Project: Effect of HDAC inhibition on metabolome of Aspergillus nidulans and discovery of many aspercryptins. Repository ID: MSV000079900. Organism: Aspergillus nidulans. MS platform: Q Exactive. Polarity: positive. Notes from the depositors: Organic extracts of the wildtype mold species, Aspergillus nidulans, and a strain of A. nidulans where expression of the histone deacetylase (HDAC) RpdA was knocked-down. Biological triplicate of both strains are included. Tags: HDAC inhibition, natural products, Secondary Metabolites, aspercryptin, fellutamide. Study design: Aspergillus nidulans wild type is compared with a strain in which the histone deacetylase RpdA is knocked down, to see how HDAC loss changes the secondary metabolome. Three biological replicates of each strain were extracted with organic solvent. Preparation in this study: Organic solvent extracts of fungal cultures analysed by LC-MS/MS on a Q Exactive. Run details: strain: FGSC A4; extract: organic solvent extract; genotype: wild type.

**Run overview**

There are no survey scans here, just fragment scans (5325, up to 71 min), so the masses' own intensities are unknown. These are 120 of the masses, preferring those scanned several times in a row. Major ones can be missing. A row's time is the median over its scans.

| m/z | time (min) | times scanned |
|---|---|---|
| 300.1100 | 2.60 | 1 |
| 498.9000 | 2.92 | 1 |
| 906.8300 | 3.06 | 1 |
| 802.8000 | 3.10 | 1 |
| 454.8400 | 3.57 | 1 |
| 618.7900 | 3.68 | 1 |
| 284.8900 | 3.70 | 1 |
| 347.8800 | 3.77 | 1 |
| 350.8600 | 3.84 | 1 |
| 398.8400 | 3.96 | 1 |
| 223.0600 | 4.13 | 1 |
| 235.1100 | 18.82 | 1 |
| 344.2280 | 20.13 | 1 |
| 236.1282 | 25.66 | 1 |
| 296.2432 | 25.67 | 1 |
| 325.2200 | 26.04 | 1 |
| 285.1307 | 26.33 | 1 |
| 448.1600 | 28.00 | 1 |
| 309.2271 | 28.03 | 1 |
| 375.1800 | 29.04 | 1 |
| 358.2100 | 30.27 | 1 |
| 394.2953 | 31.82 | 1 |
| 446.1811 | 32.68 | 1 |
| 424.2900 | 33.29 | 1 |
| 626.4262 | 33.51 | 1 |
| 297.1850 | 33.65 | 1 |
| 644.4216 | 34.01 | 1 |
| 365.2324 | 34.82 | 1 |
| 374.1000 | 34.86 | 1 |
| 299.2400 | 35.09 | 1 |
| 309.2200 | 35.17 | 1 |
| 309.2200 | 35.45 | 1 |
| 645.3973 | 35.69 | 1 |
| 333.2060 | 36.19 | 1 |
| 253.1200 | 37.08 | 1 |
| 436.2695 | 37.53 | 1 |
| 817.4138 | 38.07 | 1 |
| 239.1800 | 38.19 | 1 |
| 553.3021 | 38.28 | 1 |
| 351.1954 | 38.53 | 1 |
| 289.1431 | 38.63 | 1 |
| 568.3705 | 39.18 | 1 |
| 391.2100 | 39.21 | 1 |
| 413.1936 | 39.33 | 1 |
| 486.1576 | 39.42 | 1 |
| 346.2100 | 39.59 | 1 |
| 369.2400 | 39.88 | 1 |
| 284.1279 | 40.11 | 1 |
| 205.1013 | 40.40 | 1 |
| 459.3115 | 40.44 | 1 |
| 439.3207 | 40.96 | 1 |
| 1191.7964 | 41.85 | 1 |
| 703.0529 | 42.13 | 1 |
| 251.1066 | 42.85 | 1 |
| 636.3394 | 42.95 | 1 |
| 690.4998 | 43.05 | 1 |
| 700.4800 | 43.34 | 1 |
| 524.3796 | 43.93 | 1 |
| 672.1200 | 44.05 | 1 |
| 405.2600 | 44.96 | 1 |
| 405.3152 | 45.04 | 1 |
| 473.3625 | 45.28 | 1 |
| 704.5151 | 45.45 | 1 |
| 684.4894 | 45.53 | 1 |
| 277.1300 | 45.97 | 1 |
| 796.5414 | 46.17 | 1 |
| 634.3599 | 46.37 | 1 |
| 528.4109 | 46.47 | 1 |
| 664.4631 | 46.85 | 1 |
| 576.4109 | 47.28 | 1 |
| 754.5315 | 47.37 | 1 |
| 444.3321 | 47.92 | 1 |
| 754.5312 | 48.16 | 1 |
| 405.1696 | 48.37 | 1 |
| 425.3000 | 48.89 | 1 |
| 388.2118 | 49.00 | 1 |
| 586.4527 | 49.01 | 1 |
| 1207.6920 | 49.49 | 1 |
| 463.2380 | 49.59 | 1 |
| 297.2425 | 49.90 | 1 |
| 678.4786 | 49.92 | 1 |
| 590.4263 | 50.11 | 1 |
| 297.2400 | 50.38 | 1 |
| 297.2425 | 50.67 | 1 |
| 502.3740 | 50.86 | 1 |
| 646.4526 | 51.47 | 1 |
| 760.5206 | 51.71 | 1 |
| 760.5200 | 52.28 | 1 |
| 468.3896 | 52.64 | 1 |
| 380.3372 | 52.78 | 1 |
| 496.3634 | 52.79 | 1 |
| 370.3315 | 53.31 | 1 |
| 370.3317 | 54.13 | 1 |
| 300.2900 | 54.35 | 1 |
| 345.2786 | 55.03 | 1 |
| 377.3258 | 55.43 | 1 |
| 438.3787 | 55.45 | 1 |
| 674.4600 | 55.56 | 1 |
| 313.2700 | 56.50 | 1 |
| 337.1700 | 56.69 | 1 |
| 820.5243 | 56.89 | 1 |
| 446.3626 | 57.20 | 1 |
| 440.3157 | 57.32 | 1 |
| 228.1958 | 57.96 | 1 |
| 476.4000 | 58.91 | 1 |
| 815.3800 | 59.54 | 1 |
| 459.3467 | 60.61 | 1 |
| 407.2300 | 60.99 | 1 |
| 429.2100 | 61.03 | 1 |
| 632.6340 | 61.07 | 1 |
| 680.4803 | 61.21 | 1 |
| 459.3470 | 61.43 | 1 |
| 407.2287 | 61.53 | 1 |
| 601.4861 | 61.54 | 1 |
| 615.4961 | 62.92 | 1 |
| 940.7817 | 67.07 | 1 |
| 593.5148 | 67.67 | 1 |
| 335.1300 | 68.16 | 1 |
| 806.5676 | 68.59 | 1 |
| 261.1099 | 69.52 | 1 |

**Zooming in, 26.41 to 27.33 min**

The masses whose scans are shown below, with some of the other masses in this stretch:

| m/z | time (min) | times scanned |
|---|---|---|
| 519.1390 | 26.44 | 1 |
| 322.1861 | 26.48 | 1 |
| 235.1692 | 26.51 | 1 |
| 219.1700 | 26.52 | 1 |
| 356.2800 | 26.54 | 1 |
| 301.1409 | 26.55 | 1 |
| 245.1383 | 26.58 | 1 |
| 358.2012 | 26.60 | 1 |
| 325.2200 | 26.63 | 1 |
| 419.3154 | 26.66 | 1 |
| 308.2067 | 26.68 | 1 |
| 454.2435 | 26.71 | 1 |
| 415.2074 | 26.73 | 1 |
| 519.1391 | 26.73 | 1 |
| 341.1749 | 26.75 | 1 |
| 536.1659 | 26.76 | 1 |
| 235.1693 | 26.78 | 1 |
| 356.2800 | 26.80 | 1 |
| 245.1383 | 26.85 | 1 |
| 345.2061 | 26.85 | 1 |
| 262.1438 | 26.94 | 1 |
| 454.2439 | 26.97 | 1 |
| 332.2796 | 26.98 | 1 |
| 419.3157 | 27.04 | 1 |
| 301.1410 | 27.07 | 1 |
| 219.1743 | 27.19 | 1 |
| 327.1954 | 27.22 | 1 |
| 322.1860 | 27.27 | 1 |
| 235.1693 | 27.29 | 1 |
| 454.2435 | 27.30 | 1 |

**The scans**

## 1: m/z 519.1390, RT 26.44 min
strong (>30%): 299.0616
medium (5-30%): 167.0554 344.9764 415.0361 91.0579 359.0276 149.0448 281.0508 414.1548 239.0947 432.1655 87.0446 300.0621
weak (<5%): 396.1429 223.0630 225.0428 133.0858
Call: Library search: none. No confident formula. Small ions: 149.0448 C5H9O5+, 87.0446 C4H7O2+.

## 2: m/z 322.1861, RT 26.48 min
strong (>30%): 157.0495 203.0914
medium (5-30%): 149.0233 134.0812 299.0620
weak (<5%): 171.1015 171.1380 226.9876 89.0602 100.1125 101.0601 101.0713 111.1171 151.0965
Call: Ion C14H28NO7+, likely [M+NH4]+ of C14H24O7; structure open.
Possible structures for C14H24O7 [M+NH4]+ (probability): CCCCOC(=O)CC(O)(CC(=O)OCC)C(=O)OCC, p=0.08; triethyl 2-ethoxypropane-1,2,3-tricarboxylate, CCOC(=O)CC(CC(=O)OCC)(OCC)C(=O)OCC, p=0.07; diethyl 2-(diethoxymethyl)-3-formylbutanedioate, CCOC(=O)C(C=O)C(C(=O)OCC)C(OCC)OCC, p=0.05; none of these, p=0.80
Annotated peaks: 89.0602 = C4H9O2+; 149.0233 = C8H5O3+; 157.0495 = C7H9O4+; 171.1015 = C9H15O3+; 171.1380 = C10H19O2+; 203.0914 = C9H15O5+

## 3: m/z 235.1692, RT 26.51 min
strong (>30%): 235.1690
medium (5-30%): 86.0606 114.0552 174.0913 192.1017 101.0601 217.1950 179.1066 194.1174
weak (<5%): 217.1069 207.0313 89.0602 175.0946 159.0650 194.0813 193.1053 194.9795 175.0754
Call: Ion C15H23O2+, likely [M+H]+ of C15H22O2; structure open.

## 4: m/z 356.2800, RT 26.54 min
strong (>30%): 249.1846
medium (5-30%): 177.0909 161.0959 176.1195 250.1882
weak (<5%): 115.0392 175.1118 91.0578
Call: Ion C20H38NO4+, likely [M+NH4]+ of C20H34O4; structure open. Much of the strong signal is not assigned to this ion.

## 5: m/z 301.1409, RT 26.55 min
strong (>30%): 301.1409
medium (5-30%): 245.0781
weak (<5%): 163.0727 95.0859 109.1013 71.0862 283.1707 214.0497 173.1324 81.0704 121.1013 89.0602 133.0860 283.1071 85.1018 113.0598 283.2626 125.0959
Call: Ion formula probably C16H22NaO4+.
Annotated peaks: 71.0862 = C5H11+; 81.0704 = C6H9+; 85.1018 = C6H13+; 95.0859 = C7H11+; 109.1013 = C8H13+; 113.0598 = C6H9O2+; 121.1013 = C9H13+; 125.0959 = C8H13O+; 163.0727 = C8H12NaO2+; 173.1324 = C13H17+; 301.1409 = precursor

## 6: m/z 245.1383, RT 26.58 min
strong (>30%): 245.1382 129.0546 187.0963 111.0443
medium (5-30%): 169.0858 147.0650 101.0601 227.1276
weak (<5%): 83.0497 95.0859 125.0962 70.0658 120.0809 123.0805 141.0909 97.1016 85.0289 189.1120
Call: The ion is C12H21O5+.
Annotated peaks: 83.0497 = C5H7O+; 85.0289 = C4H5O2+; 95.0859 = C7H11+; 97.1016 = C7H13+; 101.0601 = C5H9O2+; 111.0443 = C6H7O2+; 123.0805 = C8H11O+; 125.0962 = C8H13O+; 129.0546 = C6H9O3+; 141.0909 = C8H13O2+; 147.0650 = C6H11O4+ loss of C6H10O; 169.0858 = C9H13O3+ loss of C3H8O2; 187.0963 = C9H15O4+ loss of C3H6O; 189.1120 = C9H17O4+ loss of C3H4O; 227.1276 = C12H19O4+ loss of H2O; 245.1382 = precursor

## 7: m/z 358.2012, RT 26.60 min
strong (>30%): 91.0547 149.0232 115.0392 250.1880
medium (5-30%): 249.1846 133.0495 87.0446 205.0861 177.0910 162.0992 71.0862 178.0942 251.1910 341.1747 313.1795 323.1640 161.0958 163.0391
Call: Ion C21H28NO4+, likely [M+NH4]+ of C21H24O4; structure open.
Annotated peaks: 71.0862 = C5H11+; 87.0446 = C4H7O2+; 91.0547 = C7H7+; 115.0392 = C5H7O3+; 133.0495 = C5H9O4+; 149.0232 = C8H5O3+; 161.0958 = C11H13O+; 163.0391 = C9H7O3+; 177.0910 = C11H13O2+; 205.0861 = C12H13O3+; 249.1846 = C16H25O2+; 323.1640 = C21H23O3+ loss of H2O + NH3; 341.1747 = C21H25O4+ loss of NH3

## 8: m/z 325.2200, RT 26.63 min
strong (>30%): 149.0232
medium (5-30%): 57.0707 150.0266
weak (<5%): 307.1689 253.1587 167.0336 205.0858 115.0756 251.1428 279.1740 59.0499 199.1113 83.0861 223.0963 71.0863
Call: Ion C18H30NO4+, likely [M+NH4]+ of C18H26O4; structure open. The selected precursor is its M+1 isotope peak.

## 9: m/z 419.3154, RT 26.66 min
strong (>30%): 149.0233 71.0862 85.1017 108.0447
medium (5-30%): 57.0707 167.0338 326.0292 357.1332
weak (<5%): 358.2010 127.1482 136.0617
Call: Ion C26H43O4+, likely [M+H]+ of C26H42O4; structure open.
Annotated peaks: 57.0707 = C4H9+; 71.0862 = C5H11+; 85.1017 = C6H13+; 149.0233 = C8H5O3+; 167.0338 = C8H7O4+

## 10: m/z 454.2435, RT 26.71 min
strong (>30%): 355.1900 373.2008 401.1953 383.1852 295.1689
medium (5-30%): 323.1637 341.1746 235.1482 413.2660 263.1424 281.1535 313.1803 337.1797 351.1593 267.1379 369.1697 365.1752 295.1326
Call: Ion C23H36NO8+, likely [M+NH4]+ of C23H32O8; structure open.

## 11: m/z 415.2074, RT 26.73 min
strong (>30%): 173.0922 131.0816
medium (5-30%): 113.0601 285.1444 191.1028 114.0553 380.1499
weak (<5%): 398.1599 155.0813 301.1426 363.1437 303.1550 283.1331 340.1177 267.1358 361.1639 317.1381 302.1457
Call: Ion formula probably C19H31N2O8+.
Annotated peaks: 113.0601 = C6H9O2+; 114.0553 = C5H8NO2+; 131.0816 = C5H11N2O2+; 155.0813 = C7H11N2O2+; 173.0922 = C7H13N2O3+; 191.1028 = C7H15N2O4+; 285.1444 = C13H21N2O5+; 303.1550 = C13H23N2O6+

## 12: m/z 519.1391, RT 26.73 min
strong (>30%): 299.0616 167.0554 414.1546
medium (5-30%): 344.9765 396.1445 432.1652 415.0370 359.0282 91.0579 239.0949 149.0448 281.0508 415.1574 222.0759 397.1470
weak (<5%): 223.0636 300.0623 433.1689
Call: Reads as siloxane background ion.

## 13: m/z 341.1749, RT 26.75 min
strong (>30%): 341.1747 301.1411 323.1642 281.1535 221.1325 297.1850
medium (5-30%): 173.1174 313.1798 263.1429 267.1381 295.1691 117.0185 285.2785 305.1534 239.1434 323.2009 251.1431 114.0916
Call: The ion is C21H25O4+.
Annotated peaks: 117.0185 = C4H5O4+; 173.1174 = C9H17O3+; 221.1325 = C17H17+; 239.1434 = C17H19O+; 251.1431 = C18H19O+ loss of C3H6O3; 263.1429 = C19H19O+ loss of C2H6O3; 267.1381 = C18H19O2+ loss of C3H6O2; 281.1535 = C19H21O2+ loss of C2H4O2; 295.1691 = C20H23O2+ loss of CH2O2; 297.1850 = C20H25O2+ loss of CO2; 305.1534 = C21H21O2+ loss of 2 H2O; 313.1798 = C20H25O3+ loss of CO; 323.1642 = C21H23O3+ loss of H2O; 341.1747 = precursor

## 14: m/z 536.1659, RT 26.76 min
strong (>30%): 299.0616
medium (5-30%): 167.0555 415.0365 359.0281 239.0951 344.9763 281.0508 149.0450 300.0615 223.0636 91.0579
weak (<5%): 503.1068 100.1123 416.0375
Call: Reads as siloxane background ion.

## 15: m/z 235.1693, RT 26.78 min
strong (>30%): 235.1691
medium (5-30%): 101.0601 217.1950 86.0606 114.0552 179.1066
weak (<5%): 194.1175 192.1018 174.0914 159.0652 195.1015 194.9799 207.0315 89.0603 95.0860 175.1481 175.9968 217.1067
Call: Ion C15H23O2+, likely [M+H]+ of C15H22O2; structure open.

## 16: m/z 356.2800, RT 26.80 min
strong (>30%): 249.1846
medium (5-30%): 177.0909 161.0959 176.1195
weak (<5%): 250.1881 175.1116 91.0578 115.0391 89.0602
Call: Ion C20H38NO4+, likely [M+NH4]+ of C20H34O4; structure open. Much of the strong signal is not assigned to this ion.

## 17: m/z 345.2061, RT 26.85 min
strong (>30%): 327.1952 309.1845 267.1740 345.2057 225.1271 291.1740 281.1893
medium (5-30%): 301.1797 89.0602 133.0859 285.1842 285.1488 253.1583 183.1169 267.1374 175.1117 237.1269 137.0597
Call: The ion is C21H29O4+. Likely class: Steroids and steroid derivatives.
Possible structures (probability): CC(=O)C1(O)CCC2C3=CC=C4CC(=O)CCC4(C)C3C(O)CC21C as [M+H]+, p=0.07; Anecortave, CC12CCC(=O)C=C1CCC1C2=CCC2(C)C1CCC2(O)C(=O)CO as [M+H]+, p=0.07; Hydrocortisone, CC12CCC(=O)C=C1CCC1C2C(O)CC2(C)C1CCC2(O)C(=O)CO as [M+H-H2O]+, p=0.06; none of these, p=0.80
Annotated peaks: 137.0597 = C8H9O2+; 175.1117 = C12H15O+; 183.1169 = C14H15+; 225.1271 = C16H17O+; 285.1488 = C18H21O3+ loss of C3H8O; 301.1797 = C19H25O3+ loss of C2H4O; 327.1952 = C21H27O3+ loss of H2O; 345.2057 = precursor

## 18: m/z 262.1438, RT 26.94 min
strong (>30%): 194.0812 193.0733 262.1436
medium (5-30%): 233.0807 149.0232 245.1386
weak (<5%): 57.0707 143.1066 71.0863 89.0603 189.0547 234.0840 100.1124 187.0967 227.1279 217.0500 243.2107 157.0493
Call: Likely Zinnimidine, COc1c(C)c(OCC=C(C)C)cc2c1CN=C2O or a close isomer (C15H19NO3, [M+H]+).
Possible structures for C15H19NO3 [M+H]+ (probability): Zinnimidine, COc1c(C)c(OCC=C(C)C)cc2c1CN=C2O, p=0.48; none of these, p=0.52
Annotated peaks: 57.0707 = C4H9+; 149.0232 = C8H5O3+; 193.0733 = C10H11NO3+•; 194.0812 = C10H12NO3+ loss of C5H8; 262.1436 = precursor

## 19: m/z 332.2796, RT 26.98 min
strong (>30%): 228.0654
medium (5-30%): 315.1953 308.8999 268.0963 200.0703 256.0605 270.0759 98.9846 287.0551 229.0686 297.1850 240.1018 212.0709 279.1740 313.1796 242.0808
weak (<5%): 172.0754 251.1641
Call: Ion formula probably C18H38NO4+. The call may need more than this one scan. Much of the strong signal is not assigned to this ion.

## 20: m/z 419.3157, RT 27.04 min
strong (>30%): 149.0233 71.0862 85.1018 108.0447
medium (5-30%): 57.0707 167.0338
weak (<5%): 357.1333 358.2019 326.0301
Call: Ion C26H43O4+, likely [M+H]+ of C26H42O4; structure open.
Annotated peaks: 57.0707 = C4H9+; 71.0862 = C5H11+; 85.1018 = C6H13+; 149.0233 = C8H5O3+; 167.0338 = C8H7O4+

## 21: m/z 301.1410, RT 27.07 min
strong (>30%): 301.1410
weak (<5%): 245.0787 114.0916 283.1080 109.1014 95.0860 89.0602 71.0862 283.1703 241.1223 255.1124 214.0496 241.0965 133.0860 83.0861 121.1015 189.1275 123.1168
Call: Ion formula probably C16H22NaO4+.
Annotated peaks: 71.0862 = C5H11+; 83.0861 = C6H11+; 95.0860 = C7H11+; 109.1014 = C8H13+; 121.1015 = C9H13+; 123.1168 = C9H15+; 189.1275 = C13H17O+; 241.1223 = C16H17O2+; 245.0787 = C12H14NaO4+ loss of C4H8; 301.1410 = precursor

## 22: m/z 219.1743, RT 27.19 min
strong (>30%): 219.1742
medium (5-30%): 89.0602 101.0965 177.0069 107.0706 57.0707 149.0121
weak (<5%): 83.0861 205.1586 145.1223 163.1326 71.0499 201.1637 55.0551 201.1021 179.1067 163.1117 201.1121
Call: Ion formula probably C15H23O+.

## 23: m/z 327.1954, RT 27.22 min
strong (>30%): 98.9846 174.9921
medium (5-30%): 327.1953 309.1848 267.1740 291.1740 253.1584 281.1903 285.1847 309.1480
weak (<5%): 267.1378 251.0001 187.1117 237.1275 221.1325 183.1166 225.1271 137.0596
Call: Ion formula probably C21H27O3+. Much of the strong signal is not assigned to this ion.

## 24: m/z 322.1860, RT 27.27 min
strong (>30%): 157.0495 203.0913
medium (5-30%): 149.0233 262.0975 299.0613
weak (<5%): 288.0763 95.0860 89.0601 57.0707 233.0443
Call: Ion C14H28NO7+, likely [M+NH4]+ of C14H24O7; structure open.
Possible structures for C14H24O7 [M+NH4]+ (probability): CCCCOC(=O)CC(O)(CC(=O)OCC)C(=O)OCC, p=0.08; triethyl 2-ethoxypropane-1,2,3-tricarboxylate, CCOC(=O)CC(CC(=O)OCC)(OCC)C(=O)OCC, p=0.07; diethyl 2-(diethoxymethyl)-3-formylbutanedioate, CCOC(=O)C(C=O)C(C(=O)OCC)C(OCC)OCC, p=0.05; none of these, p=0.80
Annotated peaks: 149.0233 = C8H5O3+; 157.0495 = C7H9O4+; 203.0913 = C9H15O5+

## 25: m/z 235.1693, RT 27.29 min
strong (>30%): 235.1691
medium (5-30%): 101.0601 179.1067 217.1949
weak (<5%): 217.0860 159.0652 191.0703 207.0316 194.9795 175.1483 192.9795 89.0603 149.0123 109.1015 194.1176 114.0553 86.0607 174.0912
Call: The ion is C15H23O2+.
Annotated peaks: 101.0601 = C5H9O2+; 109.1015 = C8H13+; 175.1483 = C13H19+ loss of C2H4O2; 179.1067 = C11H15O2+ loss of C4H8; 235.1691 = precursor

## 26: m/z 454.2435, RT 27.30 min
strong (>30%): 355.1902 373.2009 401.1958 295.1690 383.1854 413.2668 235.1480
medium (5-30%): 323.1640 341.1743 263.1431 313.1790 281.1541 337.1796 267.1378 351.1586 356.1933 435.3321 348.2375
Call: Ion C23H36NO8+, likely [M+NH4]+ of C23H32O8; structure open.
Annotated peaks: 235.1480 = C18H19+; 295.1690 = C20H23O2+; 323.1640 = C21H23O3+; 337.1796 = C22H25O3+; 355.1902 = C22H27O4+; 373.2009 = C22H29O5+; 383.1854 = C23H27O5+; 401.1958 = C23H29O6+ loss of 2 H2O + NH3

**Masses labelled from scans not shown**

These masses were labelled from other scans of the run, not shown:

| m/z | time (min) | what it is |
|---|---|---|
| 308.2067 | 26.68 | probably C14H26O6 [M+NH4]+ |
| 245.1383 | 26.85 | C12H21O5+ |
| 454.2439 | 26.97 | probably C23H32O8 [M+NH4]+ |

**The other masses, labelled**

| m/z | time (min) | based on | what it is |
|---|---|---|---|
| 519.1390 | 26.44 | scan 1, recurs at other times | unknown (perhaps background, or a peak's tail) |
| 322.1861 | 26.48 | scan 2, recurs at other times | probably C14H24O7 [M+NH4]+ (perhaps background, or a peak's tail) |
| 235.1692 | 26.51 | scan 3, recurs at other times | probably C15H22O2 [M+H]+ (perhaps background, or a peak's tail) |
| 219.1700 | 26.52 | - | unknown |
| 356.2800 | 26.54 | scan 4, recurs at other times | probably C20H34O4 [M+NH4]+ (the spectrum may be mixed) (perhaps background, or a peak's tail) |
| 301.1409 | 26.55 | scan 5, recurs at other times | tentatively C16H22NaO4+ (perhaps background, or a peak's tail) |
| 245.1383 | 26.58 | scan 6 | C12H21O5+ |
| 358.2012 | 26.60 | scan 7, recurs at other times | probably C21H24O4 [M+NH4]+ (perhaps background, or a peak's tail) |
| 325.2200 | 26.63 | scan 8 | perhaps an isotope peak of C18H30NO4+ |
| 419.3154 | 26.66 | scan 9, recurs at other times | probably C26H42O4 [M+H]+ (perhaps background, or a peak's tail) |
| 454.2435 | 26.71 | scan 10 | probably C23H32O8 [M+NH4]+ |
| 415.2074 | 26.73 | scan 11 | tentatively C19H31N2O8+ |
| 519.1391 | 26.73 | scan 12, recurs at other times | probably a siloxane background ion (perhaps background, or a peak's tail) |
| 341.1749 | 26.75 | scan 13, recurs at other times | C21H25O4+ (perhaps background, or a peak's tail) |
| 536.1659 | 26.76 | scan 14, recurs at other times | probably a siloxane background ion (perhaps background, or a peak's tail) |
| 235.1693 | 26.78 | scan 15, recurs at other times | probably C15H22O2 [M+H]+ (perhaps background, or a peak's tail) |
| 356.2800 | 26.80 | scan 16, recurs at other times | probably C20H34O4 [M+NH4]+ (the spectrum may be mixed) (perhaps background, or a peak's tail) |
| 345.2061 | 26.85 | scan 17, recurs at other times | C21H29O4+ (perhaps background, or a peak's tail) |
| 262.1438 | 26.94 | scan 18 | likely Zinnimidine or an isomer, C15H19NO3 [M+H]+ |
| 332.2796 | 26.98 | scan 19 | tentatively C18H38NO4+ (the spectrum may be mixed) |
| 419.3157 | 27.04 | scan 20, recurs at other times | probably C26H42O4 [M+H]+ (perhaps background, or a peak's tail) |
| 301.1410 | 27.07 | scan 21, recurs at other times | tentatively C16H22NaO4+ (perhaps background, or a peak's tail) |
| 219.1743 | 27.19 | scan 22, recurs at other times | tentatively C15H23O+ (perhaps background, or a peak's tail) |
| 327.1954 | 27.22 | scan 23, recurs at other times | tentatively C21H27O3+ (the spectrum may be mixed) (perhaps background, or a peak's tail) |
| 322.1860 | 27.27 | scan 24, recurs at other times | probably C14H24O7 [M+NH4]+ (perhaps background, or a peak's tail) |
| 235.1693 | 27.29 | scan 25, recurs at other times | C15H23O2+ (perhaps background, or a peak's tail) |
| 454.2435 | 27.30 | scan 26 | probably C23H32O8 [M+NH4]+ |